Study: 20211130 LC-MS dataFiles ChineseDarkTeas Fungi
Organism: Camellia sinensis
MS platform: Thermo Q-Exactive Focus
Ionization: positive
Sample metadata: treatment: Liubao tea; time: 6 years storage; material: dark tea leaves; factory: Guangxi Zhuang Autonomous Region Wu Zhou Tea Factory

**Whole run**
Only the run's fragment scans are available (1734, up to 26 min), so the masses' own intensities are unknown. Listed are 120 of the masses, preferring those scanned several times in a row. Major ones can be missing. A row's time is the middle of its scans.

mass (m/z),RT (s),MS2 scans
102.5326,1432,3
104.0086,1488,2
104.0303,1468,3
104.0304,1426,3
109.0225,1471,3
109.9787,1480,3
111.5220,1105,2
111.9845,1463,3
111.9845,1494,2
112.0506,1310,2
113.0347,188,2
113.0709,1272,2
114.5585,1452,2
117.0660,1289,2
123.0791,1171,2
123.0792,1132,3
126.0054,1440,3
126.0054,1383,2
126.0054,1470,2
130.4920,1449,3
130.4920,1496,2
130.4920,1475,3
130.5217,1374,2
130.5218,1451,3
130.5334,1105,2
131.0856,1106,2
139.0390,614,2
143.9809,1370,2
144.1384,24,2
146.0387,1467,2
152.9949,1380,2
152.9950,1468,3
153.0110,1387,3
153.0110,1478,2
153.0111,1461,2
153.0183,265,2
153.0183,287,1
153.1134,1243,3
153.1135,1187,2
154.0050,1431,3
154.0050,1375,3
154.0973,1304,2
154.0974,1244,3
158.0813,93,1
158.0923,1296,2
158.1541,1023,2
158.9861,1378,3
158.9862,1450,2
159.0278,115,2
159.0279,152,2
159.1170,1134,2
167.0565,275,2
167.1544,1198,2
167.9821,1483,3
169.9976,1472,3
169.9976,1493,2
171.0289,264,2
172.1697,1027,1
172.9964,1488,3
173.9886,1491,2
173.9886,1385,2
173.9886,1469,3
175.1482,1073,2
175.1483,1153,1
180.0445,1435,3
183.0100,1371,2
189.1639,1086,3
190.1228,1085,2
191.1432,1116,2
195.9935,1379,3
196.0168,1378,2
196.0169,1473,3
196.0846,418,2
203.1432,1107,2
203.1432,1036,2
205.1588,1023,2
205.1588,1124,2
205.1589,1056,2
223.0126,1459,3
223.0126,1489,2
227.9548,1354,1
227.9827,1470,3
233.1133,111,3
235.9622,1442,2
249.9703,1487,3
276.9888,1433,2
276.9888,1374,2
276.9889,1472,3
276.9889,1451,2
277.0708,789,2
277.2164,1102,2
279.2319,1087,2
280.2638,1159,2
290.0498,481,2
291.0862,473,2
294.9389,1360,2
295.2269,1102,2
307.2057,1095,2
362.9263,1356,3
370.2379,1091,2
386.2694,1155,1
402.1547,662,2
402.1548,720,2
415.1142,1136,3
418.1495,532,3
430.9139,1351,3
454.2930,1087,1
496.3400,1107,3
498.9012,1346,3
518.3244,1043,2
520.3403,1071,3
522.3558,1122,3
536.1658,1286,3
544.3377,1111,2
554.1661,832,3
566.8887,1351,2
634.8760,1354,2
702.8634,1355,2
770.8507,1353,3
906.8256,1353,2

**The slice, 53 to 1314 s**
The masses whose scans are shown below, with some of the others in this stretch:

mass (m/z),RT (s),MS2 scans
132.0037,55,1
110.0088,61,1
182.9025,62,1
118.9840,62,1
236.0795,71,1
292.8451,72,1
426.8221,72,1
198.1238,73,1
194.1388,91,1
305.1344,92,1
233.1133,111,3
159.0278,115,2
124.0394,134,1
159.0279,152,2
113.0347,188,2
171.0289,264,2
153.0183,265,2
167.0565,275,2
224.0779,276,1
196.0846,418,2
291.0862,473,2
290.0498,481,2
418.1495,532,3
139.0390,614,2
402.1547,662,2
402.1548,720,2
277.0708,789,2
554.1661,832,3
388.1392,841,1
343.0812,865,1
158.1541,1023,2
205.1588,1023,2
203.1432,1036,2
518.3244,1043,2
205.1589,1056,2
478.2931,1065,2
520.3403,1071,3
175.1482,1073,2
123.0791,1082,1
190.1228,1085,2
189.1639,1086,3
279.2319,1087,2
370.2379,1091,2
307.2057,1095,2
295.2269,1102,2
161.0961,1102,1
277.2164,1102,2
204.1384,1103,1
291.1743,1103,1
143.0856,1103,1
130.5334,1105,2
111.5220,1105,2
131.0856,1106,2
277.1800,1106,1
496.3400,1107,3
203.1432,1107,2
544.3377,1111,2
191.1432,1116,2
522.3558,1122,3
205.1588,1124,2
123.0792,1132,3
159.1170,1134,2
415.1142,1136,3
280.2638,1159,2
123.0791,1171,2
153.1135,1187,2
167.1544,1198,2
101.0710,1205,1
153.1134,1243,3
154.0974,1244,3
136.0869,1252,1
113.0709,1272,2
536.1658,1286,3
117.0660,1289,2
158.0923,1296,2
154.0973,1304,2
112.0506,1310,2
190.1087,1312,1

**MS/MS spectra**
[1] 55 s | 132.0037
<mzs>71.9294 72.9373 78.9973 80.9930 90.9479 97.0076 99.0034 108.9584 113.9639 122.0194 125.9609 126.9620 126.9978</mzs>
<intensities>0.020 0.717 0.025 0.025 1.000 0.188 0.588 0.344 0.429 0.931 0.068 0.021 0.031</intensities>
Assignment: Likely inorganic or metal-containing ion. (p = 0.80)

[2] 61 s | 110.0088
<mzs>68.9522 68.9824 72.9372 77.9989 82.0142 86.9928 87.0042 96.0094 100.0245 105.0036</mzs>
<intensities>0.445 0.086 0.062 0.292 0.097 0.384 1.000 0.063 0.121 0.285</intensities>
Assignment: Likely magnesium adduct ion: MgC3H4NO2+. (p = 0.67)

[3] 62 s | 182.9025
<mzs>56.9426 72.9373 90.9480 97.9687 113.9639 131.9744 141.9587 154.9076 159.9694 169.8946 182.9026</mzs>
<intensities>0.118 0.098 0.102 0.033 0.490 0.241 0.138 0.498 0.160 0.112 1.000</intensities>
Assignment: Likely inorganic or metal-containing ion. (p = 0.80)

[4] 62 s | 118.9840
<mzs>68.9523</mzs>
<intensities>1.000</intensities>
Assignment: Likely inorganic or metal-containing ion. (p = 0.65)

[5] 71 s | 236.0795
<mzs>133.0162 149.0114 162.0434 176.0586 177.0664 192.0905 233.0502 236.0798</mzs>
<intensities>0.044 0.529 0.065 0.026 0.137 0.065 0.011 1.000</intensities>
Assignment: [M+K]+ of C9H15N3O2; best candidate, uncertain: Hercynine, C[N+](C)(C)C(Cc1cnc[nH]1)C(=O)[O-]. (p = 0.63). Class: Carboxylic acids and derivatives. This ion alone may not settle the call.
Peak formulas, by exact mass:
133.0162 C5H6KN2+
149.0114 C5H6KN2O+ (C4H9NO lost)
162.0434 C6H9KN3+ (C3H6O2 lost)
176.0586 C7H11KN3+ (C2H4O2 lost)
192.0905 C8H15KN3+ (CO2 lost)
236.0798 C9H15KN3O2+ (precursor)

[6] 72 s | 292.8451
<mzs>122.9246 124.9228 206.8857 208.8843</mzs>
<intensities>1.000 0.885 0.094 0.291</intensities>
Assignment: Likely inorganic or metal-containing ion. (p = 0.80)

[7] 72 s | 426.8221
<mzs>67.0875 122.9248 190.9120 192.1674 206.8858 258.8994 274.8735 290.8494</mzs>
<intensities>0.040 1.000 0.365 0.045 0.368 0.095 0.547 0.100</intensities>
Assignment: Likely inorganic or metal-containing ion. (p = 0.80)

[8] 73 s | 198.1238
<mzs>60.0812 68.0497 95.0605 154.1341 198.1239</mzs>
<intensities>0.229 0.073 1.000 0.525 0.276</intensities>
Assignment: Elutes with scan 5, and together they fit one molecule, C9H15N3O2, as [M+K]+ there and [M+H]+ here. Likely Hercynine, C[N+](C)(C)C(Cc1cnc[nH]1)C(=O)[O-] (C9H15N3O2, [M+H]+). (p = 0.71). Class: Carboxylic acids and derivatives.
Candidates for C9H15N3O2 [M+H]+, with the chance of each:
Hercynine, C[N+](C)(C)C(Cc1cnc[nH]1)C(=O)[O-] (71%)
other (29%)
Peak formulas, by exact mass:
60.0812 C3H10N+ protonated trimethylamine
68.0497 C4H6N+
95.0605 C5H7N2+
154.1341 C8H16N3+ (CO2 lost)
198.1239 C9H16N3O2+ (precursor)

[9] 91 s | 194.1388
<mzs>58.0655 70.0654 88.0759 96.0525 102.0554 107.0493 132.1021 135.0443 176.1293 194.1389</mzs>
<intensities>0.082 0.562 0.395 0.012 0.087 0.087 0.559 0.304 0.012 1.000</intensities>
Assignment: Ion formula C8H20NO4+; adduct and structure open. (p = 1.00).
Peak formulas, by exact mass:
58.0655 C3H8N+
70.0654 C4H8N+
88.0759 C4H10NO+
102.0554 C4H8NO2+
132.1021 C6H14NO2+ (C2H6O2 lost)
194.1389 C8H20NO4+ (precursor)

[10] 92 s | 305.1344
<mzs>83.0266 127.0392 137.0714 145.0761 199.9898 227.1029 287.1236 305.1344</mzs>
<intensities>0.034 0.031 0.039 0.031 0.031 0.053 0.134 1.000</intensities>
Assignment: Tentative composition C12H21N2O7+. (p = 0.50).
Candidates for C12H20N2O7 [M+H]+, with the chance of each:
OCC(O)C(O)Cc1cncc(C(O)C(O)C(O)CO)n1 (22%)
Deoxyfructosazine, OCC(O)C(O)Cc1cnc(C(O)C(O)C(O)CO)cn1 (5%)
other (73%)
Peak formulas, by exact mass:
127.0392 C6H7O3+
137.0714 C7H9N2O+
145.0761 C9H9N2+
227.1029 C10H15N2O4+ (C2H6O3 lost)
287.1236 C12H19N2O6+ (H2O lost)
305.1344 C12H21N2O7+ (precursor)

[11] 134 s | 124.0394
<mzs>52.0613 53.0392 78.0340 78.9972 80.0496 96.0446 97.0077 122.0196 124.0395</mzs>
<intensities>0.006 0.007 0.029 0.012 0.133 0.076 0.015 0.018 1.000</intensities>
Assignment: [M+H]+ of nicotinic acid (C6H5NO2); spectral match. O=C(O)c1cccnc1 Alternative with the same formula: Isonicotinic acid (O=C(O)c1ccncc1). Belongs to Organoheterocyclic compounds / Pyridines and derivatives.
Peak formulas, by exact mass:
53.0392 C4H5+ (C2HNO2 lost)
78.0340 C5H4N+ (CH2O2 lost)
80.0496 C5H6N+ (CO2 lost)
96.0446 C5H6NO+ (CO lost)
124.0395 C6H6NO2+ (precursor)

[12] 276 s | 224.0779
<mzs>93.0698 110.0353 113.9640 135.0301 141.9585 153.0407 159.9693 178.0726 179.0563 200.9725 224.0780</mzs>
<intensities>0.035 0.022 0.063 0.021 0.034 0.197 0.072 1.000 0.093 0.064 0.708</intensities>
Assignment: C8H10N5O3+; most likely C8H9N5O3 as [M+H]+. No structure assigned. (p = 0.99).
Candidates for C8H9N5O3 [M+H]+, with the chance of each:
2-[(6-oxo-1,7-dihydropurin-2-yl)amino]propanoic acid, CC(Nc1nc2nc[nH]c2c(=O)[nH]1)C(=O)O (46%)
N2-Carboxyethyl-guanine, O=C(O)CCNc1nc2nc[nH]c2c(=O)[nH]1 (19%)
CC1(O)Nc2nc3nc[nH]c3c(=O)n2C1O (5%)
2-(2-amino-6-oxo-7H-purin-1-yl)propanoic acid, CC(C(=O)O)n1c(N)nc2nc[nH]c2c1=O (3%)
other (27%)
Peak formulas, by exact mass:
153.0407 C5H5N4O2+ (C3H5NO lost)
178.0726 C7H8N5O+ (CH2O2 lost)
179.0563 C7H7N4O2+ (CH3NO lost)
224.0780 C8H10N5O3+ (precursor)

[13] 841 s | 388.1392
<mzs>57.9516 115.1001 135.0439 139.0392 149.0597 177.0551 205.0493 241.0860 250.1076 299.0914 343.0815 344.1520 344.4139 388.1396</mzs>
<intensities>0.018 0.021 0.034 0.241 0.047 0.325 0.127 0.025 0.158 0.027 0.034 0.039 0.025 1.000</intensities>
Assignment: Ion formula C20H22NO7+; adduct and structure open. (p = 0.99).
Peak formulas, by exact mass:
135.0439 C8H7O2+
139.0392 C7H7O3+
149.0597 C9H9O2+
177.0551 C10H9O3+
205.0493 C11H9O4+
241.0860 C15H13O3+
250.1076 C13H16NO4+
299.0914 C17H15O5+ (C3H7NO2 lost)
343.0815 C18H15O7+ (C2H7N lost)
388.1396 C20H22NO7+ (precursor)

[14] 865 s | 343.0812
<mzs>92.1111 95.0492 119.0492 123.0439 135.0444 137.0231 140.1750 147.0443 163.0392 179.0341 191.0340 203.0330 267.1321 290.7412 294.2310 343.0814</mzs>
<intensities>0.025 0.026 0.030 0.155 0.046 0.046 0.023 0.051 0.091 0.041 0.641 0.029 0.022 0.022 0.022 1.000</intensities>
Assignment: C18H15O7+; most likely C18H14O7 as [M+H]+. No structure assigned. (p = 0.98). Class: Flavonoids.
Candidates for C18H14O7 [M+H]+, with the chance of each:
O=c1ccc2c(O)cc3c(c2o1)CC(O)C(c1ccc(O)c(O)c1)O3 (14%)
Phyllocoumarin, O=c1ccc2c3c(c(O)cc2o1)CC(O)C(c1ccc(O)c(O)c1)O3 (10%)
other (76%)
Peak formulas, by exact mass:
95.0492 C6H7O+
119.0492 C8H7O+
123.0439 C7H7O2+
135.0444 C8H7O2+
137.0231 C7H5O3+
147.0443 C9H7O2+
163.0392 C9H7O3+
179.0341 C9H7O4+
191.0340 C10H7O4+
343.0814 C18H15O7+ (precursor)

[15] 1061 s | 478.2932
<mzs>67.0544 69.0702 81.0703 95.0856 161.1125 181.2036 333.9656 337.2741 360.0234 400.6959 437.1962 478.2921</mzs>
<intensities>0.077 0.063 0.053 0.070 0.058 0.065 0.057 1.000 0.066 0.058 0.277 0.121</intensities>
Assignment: Lipid: LPE 18:2 (C23H44NO7P, [M+H]+).
Peak formulas, by exact mass:
67.0544 C5H7+
69.0702 C5H9+
81.0703 C6H9+
95.0856 C7H11+
337.2741 C21H37O3+
478.2921 C23H45NO7P+ (precursor)

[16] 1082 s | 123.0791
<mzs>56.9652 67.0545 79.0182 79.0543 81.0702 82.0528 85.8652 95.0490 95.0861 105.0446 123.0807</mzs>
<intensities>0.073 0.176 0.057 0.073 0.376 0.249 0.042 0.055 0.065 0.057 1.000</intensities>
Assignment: Ion formula C8H11O+; adduct and structure open. (p = 0.92).
Peak formulas, by exact mass:
67.0545 C5H7+ (C3H4O lost)
79.0182 C5H3O+ (C3H8 lost)
79.0543 C6H7+ (C2H4O lost)
81.0702 C6H9+ (C2H2O lost)
95.0490 C6H7O+ (C2H4 lost)
95.0861 C7H11+ (CO lost)
123.0807 C8H11O+ (precursor)

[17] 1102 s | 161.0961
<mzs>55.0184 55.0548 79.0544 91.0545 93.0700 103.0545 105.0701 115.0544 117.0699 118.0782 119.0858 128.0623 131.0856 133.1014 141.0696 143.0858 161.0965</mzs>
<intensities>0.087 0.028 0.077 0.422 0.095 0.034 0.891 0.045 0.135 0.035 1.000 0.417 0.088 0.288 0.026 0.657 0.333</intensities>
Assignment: Ion formula C11H13O+; adduct and structure open. (p = 1.00).
Peak formulas, by exact mass:
55.0184 C3H3O+
79.0544 C6H7+ (C5H6O lost)
91.0545 C7H7+ (C4H6O lost)
93.0700 C7H9+ (C4H4O lost)
105.0701 C8H9+ (C3H4O lost)
115.0544 C9H7+ (C2H6O lost)
117.0699 C9H9+ (C2H4O lost)
119.0858 C9H11+ (C2H2O lost)
128.0623 C10H8+•
131.0856 C10H11+ (CH2O lost)
133.1014 C10H13+ (CO lost)
143.0858 C11H11+ (H2O lost)
161.0965 C11H13O+ (precursor)

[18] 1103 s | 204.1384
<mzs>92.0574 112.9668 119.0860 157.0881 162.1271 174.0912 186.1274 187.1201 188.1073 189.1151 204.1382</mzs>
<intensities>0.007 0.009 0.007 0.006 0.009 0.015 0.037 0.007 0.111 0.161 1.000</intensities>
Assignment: C13H18NO+; most likely C13H17NO as [M+H]+. No structure assigned. (p = 0.85).
Peak formulas, by exact mass:
119.0860 C9H11+ (C4H7NO lost)
162.1271 C11H16N+ (C2H2O lost)
174.0912 C11H12NO+ (C2H6 lost)
186.1274 C13H16N+ (H2O lost)
188.1073 C12H14NO+ (CH4 lost)
189.1151 C12H15NO+•
204.1382 C13H18NO+ (precursor)

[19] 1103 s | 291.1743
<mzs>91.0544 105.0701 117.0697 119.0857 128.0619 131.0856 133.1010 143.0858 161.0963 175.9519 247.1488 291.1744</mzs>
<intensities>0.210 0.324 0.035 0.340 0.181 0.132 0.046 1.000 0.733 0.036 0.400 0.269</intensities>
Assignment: Tentative composition C21H23O+. (p = 0.85).
Peak formulas, by exact mass:
91.0544 C7H7+
105.0701 C8H9+
119.0857 C9H11+
128.0619 C10H8+•
131.0856 C10H11+
133.1010 C10H13+
143.0858 C11H11+
161.0963 C11H13O+
247.1488 C19H19+ (C2H4O lost)
291.1744 C21H23O+ (precursor)

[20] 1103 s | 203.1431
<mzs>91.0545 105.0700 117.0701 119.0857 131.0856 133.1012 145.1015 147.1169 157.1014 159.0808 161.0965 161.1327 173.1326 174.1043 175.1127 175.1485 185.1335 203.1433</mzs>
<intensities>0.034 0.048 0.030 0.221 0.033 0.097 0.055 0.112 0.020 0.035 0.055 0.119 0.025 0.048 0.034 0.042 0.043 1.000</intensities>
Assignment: Ion formula C14H19O+; adduct and structure open. (p = 1.00).
Peak formulas, by exact mass:
91.0545 C7H7+
105.0700 C8H9+ (C6H10O lost)
117.0701 C9H9+ (C5H10O lost)
119.0857 C9H11+ (C5H8O lost)
131.0856 C10H11+ (C4H8O lost)
133.1012 C10H13+ (C4H6O lost)
145.1015 C11H13+ (C3H6O lost)
147.1169 C11H15+ (C3H4O lost)
157.1014 C12H13+ (C2H6O lost)
159.0808 C11H11O+ (C3H8 lost)
161.0965 C11H13O+ (C3H6 lost)
161.1327 C12H17+ (C2H2O lost)
173.1326 C13H17+ (CH2O lost)
174.1043 C12H14O+•
175.1127 C12H15O+ (C2H4 lost)
175.1485 C13H19+ (CO lost)
185.1335 C14H17+ (H2O lost)
203.1433 C14H19O+ (precursor)

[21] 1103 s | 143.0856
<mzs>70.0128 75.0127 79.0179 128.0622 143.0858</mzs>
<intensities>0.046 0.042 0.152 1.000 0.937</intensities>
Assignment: Ion formula C11H11+; adduct and structure open. (p = 0.95).
Peak formulas, by exact mass:
128.0622 C10H8+•
143.0858 C11H11+ (precursor)

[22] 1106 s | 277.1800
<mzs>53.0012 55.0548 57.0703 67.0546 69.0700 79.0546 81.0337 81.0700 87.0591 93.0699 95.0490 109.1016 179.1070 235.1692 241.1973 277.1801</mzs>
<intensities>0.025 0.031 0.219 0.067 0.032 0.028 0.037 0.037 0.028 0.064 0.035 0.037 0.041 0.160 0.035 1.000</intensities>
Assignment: Ion formula C17H25O3+; adduct and structure open. (p = 1.00).
Peak formulas, by exact mass:
55.0548 C4H7+
57.0703 C4H9+
67.0546 C5H7+
69.0700 C5H9+
79.0546 C6H7+
81.0337 C5H5O+
81.0700 C6H9+
93.0699 C7H9+
95.0490 C6H7O+
109.1016 C8H13+
179.1070 C11H15O2+ (C6H10O lost)
235.1692 C15H23O2+ (C2H2O lost)
277.1801 C17H25O3+ (precursor)

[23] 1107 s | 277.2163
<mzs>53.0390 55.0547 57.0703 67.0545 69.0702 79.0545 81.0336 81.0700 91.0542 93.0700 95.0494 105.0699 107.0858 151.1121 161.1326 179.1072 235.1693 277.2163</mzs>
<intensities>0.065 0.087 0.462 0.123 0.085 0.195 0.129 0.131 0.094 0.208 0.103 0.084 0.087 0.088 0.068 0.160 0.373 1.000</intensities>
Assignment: Ion formula C18H29O2+; adduct and structure open. (p = 1.00).
Peak formulas, by exact mass:
53.0390 C4H5+
55.0547 C4H7+
57.0703 C4H9+
67.0545 C5H7+
69.0702 C5H9+
79.0545 C6H7+
81.0336 C5H5O+
81.0700 C6H9+
91.0542 C7H7+
93.0700 C7H9+
95.0494 C6H7O+
105.0699 C8H9+
107.0858 C8H11+
151.1121 C10H15O+
161.1326 C12H17+
179.1072 C11H15O2+ (C7H14 lost)
235.1693 C15H23O2+ (C3H6 lost)
277.2163 C18H29O2+ (precursor)

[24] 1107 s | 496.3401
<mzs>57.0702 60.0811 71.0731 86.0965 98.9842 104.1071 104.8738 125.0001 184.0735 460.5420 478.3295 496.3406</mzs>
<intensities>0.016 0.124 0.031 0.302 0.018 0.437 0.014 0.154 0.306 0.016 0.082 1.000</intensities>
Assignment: Lipid: LPC 16:0 (C24H50NO7P, [M+H]+).
Peak formulas, by exact mass:
60.0811 C3H10N+
86.0965 C5H12N+
98.9842 H4O4P+
104.1071 C5H14NO+
125.0001 C2H6O4P+
184.0735 C5H15NO4P+
478.3295 C24H49NO6P+ (H2O lost)
496.3406 C24H51NO7P+ (precursor)

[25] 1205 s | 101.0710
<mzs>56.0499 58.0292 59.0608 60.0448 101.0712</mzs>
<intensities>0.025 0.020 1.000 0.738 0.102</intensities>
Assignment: Ion formula C4H9N2O+; adduct and structure open. (p = 0.95).
Peak formulas, by exact mass:
59.0608 C2H7N2+ (C2H2O lost)
60.0448 C2H6NO+ (C2H3N lost)
101.0712 C4H9N2O+ (precursor)

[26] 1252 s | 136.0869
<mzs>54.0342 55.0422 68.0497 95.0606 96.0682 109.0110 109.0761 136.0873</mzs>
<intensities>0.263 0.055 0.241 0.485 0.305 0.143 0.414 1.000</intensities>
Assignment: Ion formula C7H10N3+; adduct and structure open. (p = 1.00).
Peak formulas, by exact mass:
54.0342 C3H4N+ (C4H6N2 lost)
68.0497 C4H6N+ (C3H4N2 lost)
95.0606 C5H7N2+ (C2H3N lost)
109.0761 C6H9N2+ (HCN lost)
136.0873 C7H10N3+ (precursor)

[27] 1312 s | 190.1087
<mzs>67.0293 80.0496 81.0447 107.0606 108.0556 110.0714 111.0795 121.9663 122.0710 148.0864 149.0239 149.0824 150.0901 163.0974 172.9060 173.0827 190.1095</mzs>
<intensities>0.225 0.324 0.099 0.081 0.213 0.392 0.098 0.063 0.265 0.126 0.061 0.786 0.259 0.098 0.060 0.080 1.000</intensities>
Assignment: Ion formula C9H12N5+; adduct and structure open. (p = 0.99).
Peak formulas, by exact mass:
67.0293 C3H3N2+
80.0496 C5H6N+
81.0447 C4H5N2+
107.0606 C6H7N2+ (C3H5N3 lost)
108.0556 C5H6N3+ (C4H6N2 lost)
110.0714 C5H8N3+ (C4H4N2 lost)
122.0710 C6H8N3+ (C3H4N2 lost)
148.0864 C8H10N3+ (CH2N2 lost)
149.0824 C7H9N4+ (C2H3N lost)
150.0901 C7H10N4+•
163.0974 C8H11N4+ (HCN lost)
173.0827 C9H9N4+ (NH3 lost)
190.1095 C9H12N5+ (precursor)

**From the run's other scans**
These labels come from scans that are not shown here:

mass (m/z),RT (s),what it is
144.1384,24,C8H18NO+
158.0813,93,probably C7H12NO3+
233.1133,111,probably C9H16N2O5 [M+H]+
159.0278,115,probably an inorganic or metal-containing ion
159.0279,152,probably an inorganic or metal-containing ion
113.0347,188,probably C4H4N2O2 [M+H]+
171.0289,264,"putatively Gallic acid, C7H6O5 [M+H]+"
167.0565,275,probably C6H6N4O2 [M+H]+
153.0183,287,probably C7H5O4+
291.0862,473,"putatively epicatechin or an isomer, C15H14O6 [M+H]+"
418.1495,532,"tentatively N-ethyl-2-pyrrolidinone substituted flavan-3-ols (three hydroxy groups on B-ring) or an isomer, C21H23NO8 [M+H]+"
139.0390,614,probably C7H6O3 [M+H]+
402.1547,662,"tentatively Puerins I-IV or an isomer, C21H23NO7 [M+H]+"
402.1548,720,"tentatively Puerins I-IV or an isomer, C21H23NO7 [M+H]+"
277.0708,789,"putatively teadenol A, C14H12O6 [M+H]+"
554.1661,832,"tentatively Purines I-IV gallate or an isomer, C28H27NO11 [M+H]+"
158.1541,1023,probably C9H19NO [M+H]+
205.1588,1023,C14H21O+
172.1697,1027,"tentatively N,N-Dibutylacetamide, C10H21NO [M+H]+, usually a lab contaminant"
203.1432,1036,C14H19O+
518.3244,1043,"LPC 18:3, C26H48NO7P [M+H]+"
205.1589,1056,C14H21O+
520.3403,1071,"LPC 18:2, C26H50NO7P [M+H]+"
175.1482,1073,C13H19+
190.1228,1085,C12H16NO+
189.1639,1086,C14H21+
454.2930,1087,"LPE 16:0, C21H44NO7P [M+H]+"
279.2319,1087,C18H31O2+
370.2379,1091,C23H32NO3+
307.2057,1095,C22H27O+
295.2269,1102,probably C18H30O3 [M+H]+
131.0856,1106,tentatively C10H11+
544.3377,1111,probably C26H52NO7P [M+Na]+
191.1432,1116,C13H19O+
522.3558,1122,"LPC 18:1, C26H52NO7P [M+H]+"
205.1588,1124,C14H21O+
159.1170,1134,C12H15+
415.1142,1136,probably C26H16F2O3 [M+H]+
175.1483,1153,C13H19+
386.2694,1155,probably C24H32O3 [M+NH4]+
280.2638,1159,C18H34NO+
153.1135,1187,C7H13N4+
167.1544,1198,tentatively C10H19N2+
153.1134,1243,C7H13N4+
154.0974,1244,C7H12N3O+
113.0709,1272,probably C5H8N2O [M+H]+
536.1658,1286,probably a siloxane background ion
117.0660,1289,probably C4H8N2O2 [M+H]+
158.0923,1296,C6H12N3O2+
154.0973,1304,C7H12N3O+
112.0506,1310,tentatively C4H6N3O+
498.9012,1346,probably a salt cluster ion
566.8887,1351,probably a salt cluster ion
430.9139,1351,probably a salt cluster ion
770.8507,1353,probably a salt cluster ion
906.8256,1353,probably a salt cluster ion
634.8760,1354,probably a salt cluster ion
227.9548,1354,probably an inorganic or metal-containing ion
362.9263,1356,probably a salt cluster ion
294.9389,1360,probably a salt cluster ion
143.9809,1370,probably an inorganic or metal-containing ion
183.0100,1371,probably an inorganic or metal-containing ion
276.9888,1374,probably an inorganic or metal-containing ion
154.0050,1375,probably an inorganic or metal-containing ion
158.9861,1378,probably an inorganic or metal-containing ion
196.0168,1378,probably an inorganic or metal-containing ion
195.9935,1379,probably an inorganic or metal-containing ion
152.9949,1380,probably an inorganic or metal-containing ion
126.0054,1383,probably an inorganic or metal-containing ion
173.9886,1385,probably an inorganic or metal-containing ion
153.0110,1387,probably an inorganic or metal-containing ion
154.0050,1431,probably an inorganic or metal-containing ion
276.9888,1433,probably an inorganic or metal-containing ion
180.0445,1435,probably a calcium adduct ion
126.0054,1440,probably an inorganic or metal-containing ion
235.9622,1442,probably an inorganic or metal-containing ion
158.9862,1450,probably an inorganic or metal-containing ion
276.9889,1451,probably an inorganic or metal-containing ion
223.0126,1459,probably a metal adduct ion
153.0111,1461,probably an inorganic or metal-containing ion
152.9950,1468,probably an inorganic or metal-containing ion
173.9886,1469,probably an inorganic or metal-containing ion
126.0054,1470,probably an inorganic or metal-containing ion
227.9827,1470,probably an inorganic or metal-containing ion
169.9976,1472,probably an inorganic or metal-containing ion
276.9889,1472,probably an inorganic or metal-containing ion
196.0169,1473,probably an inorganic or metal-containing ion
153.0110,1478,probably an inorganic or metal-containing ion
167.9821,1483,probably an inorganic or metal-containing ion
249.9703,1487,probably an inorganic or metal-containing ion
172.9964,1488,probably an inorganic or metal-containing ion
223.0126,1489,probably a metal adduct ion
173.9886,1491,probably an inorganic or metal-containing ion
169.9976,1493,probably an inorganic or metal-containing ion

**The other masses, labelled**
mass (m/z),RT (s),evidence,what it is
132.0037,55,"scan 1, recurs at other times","probably an inorganic or metal-containing ion (perhaps background, or a peak's tail)"
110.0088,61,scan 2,probably a magnesium adduct ion
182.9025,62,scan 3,probably an inorganic or metal-containing ion
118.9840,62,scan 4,probably an inorganic or metal-containing ion
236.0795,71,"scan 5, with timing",probably [M+K]+ of the molecule that gives 198.1238 (likely Hercynine)
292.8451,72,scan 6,probably an inorganic or metal-containing ion
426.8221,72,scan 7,probably an inorganic or metal-containing ion
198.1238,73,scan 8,"likely Hercynine, C9H15N3O2 [M+H]+"
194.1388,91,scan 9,C8H20NO4+
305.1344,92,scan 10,tentatively C12H21N2O7+
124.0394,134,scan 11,"putatively nicotinic acid or an isomer, C6H5NO2 [M+H]+"
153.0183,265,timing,probably [M+H-H2O]+ of the molecule that gives 171.0289 (putatively Gallic acid)
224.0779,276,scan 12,probably C8H9N5O3 [M+H]+
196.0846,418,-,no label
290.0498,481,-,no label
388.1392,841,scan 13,C20H22NO7+
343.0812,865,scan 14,probably C18H14O7 [M+H]+
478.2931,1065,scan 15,"LPE 18:2, C23H44NO7P [M+H]+"
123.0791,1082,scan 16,C8H11O+
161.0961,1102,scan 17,C11H13O+
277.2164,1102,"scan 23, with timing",probably [M+H-H2O]+ of the molecule that gives 295.2269 (C18H30O3)
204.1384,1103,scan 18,probably C13H17NO [M+H]+
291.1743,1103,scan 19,tentatively C21H23O+
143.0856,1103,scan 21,C11H11+
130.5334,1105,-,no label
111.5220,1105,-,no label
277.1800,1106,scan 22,C17H25O3+
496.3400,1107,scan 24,"LPC 16:0, C24H50NO7P [M+H]+"
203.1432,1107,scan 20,C14H19O+
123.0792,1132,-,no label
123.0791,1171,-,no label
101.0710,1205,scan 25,C4H9N2O+
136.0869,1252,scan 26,C7H10N3+
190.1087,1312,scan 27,C9H12N5+
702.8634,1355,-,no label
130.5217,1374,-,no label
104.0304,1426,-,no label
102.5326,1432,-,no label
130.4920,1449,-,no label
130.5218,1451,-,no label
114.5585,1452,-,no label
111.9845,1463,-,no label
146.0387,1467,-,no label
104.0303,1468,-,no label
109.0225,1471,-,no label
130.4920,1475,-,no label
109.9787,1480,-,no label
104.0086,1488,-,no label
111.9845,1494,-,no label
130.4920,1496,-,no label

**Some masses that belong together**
- At 73 s, 2 masses probably come from one molecule, likely Hercynine (C9H15N3O2): 198.1238 [M+H]+ and 236.0795 [M+K]+.
- At 264 s, 2 masses probably come from one molecule, putatively Gallic acid (C7H6O5): 171.0289 [M+H]+ and 153.0183 [M+H-H2O]+.
- At 1102 s, 2 masses probably come from one molecule, C18H30O3: 295.2269 [M+H]+ and 277.2164 [M+H-H2O]+.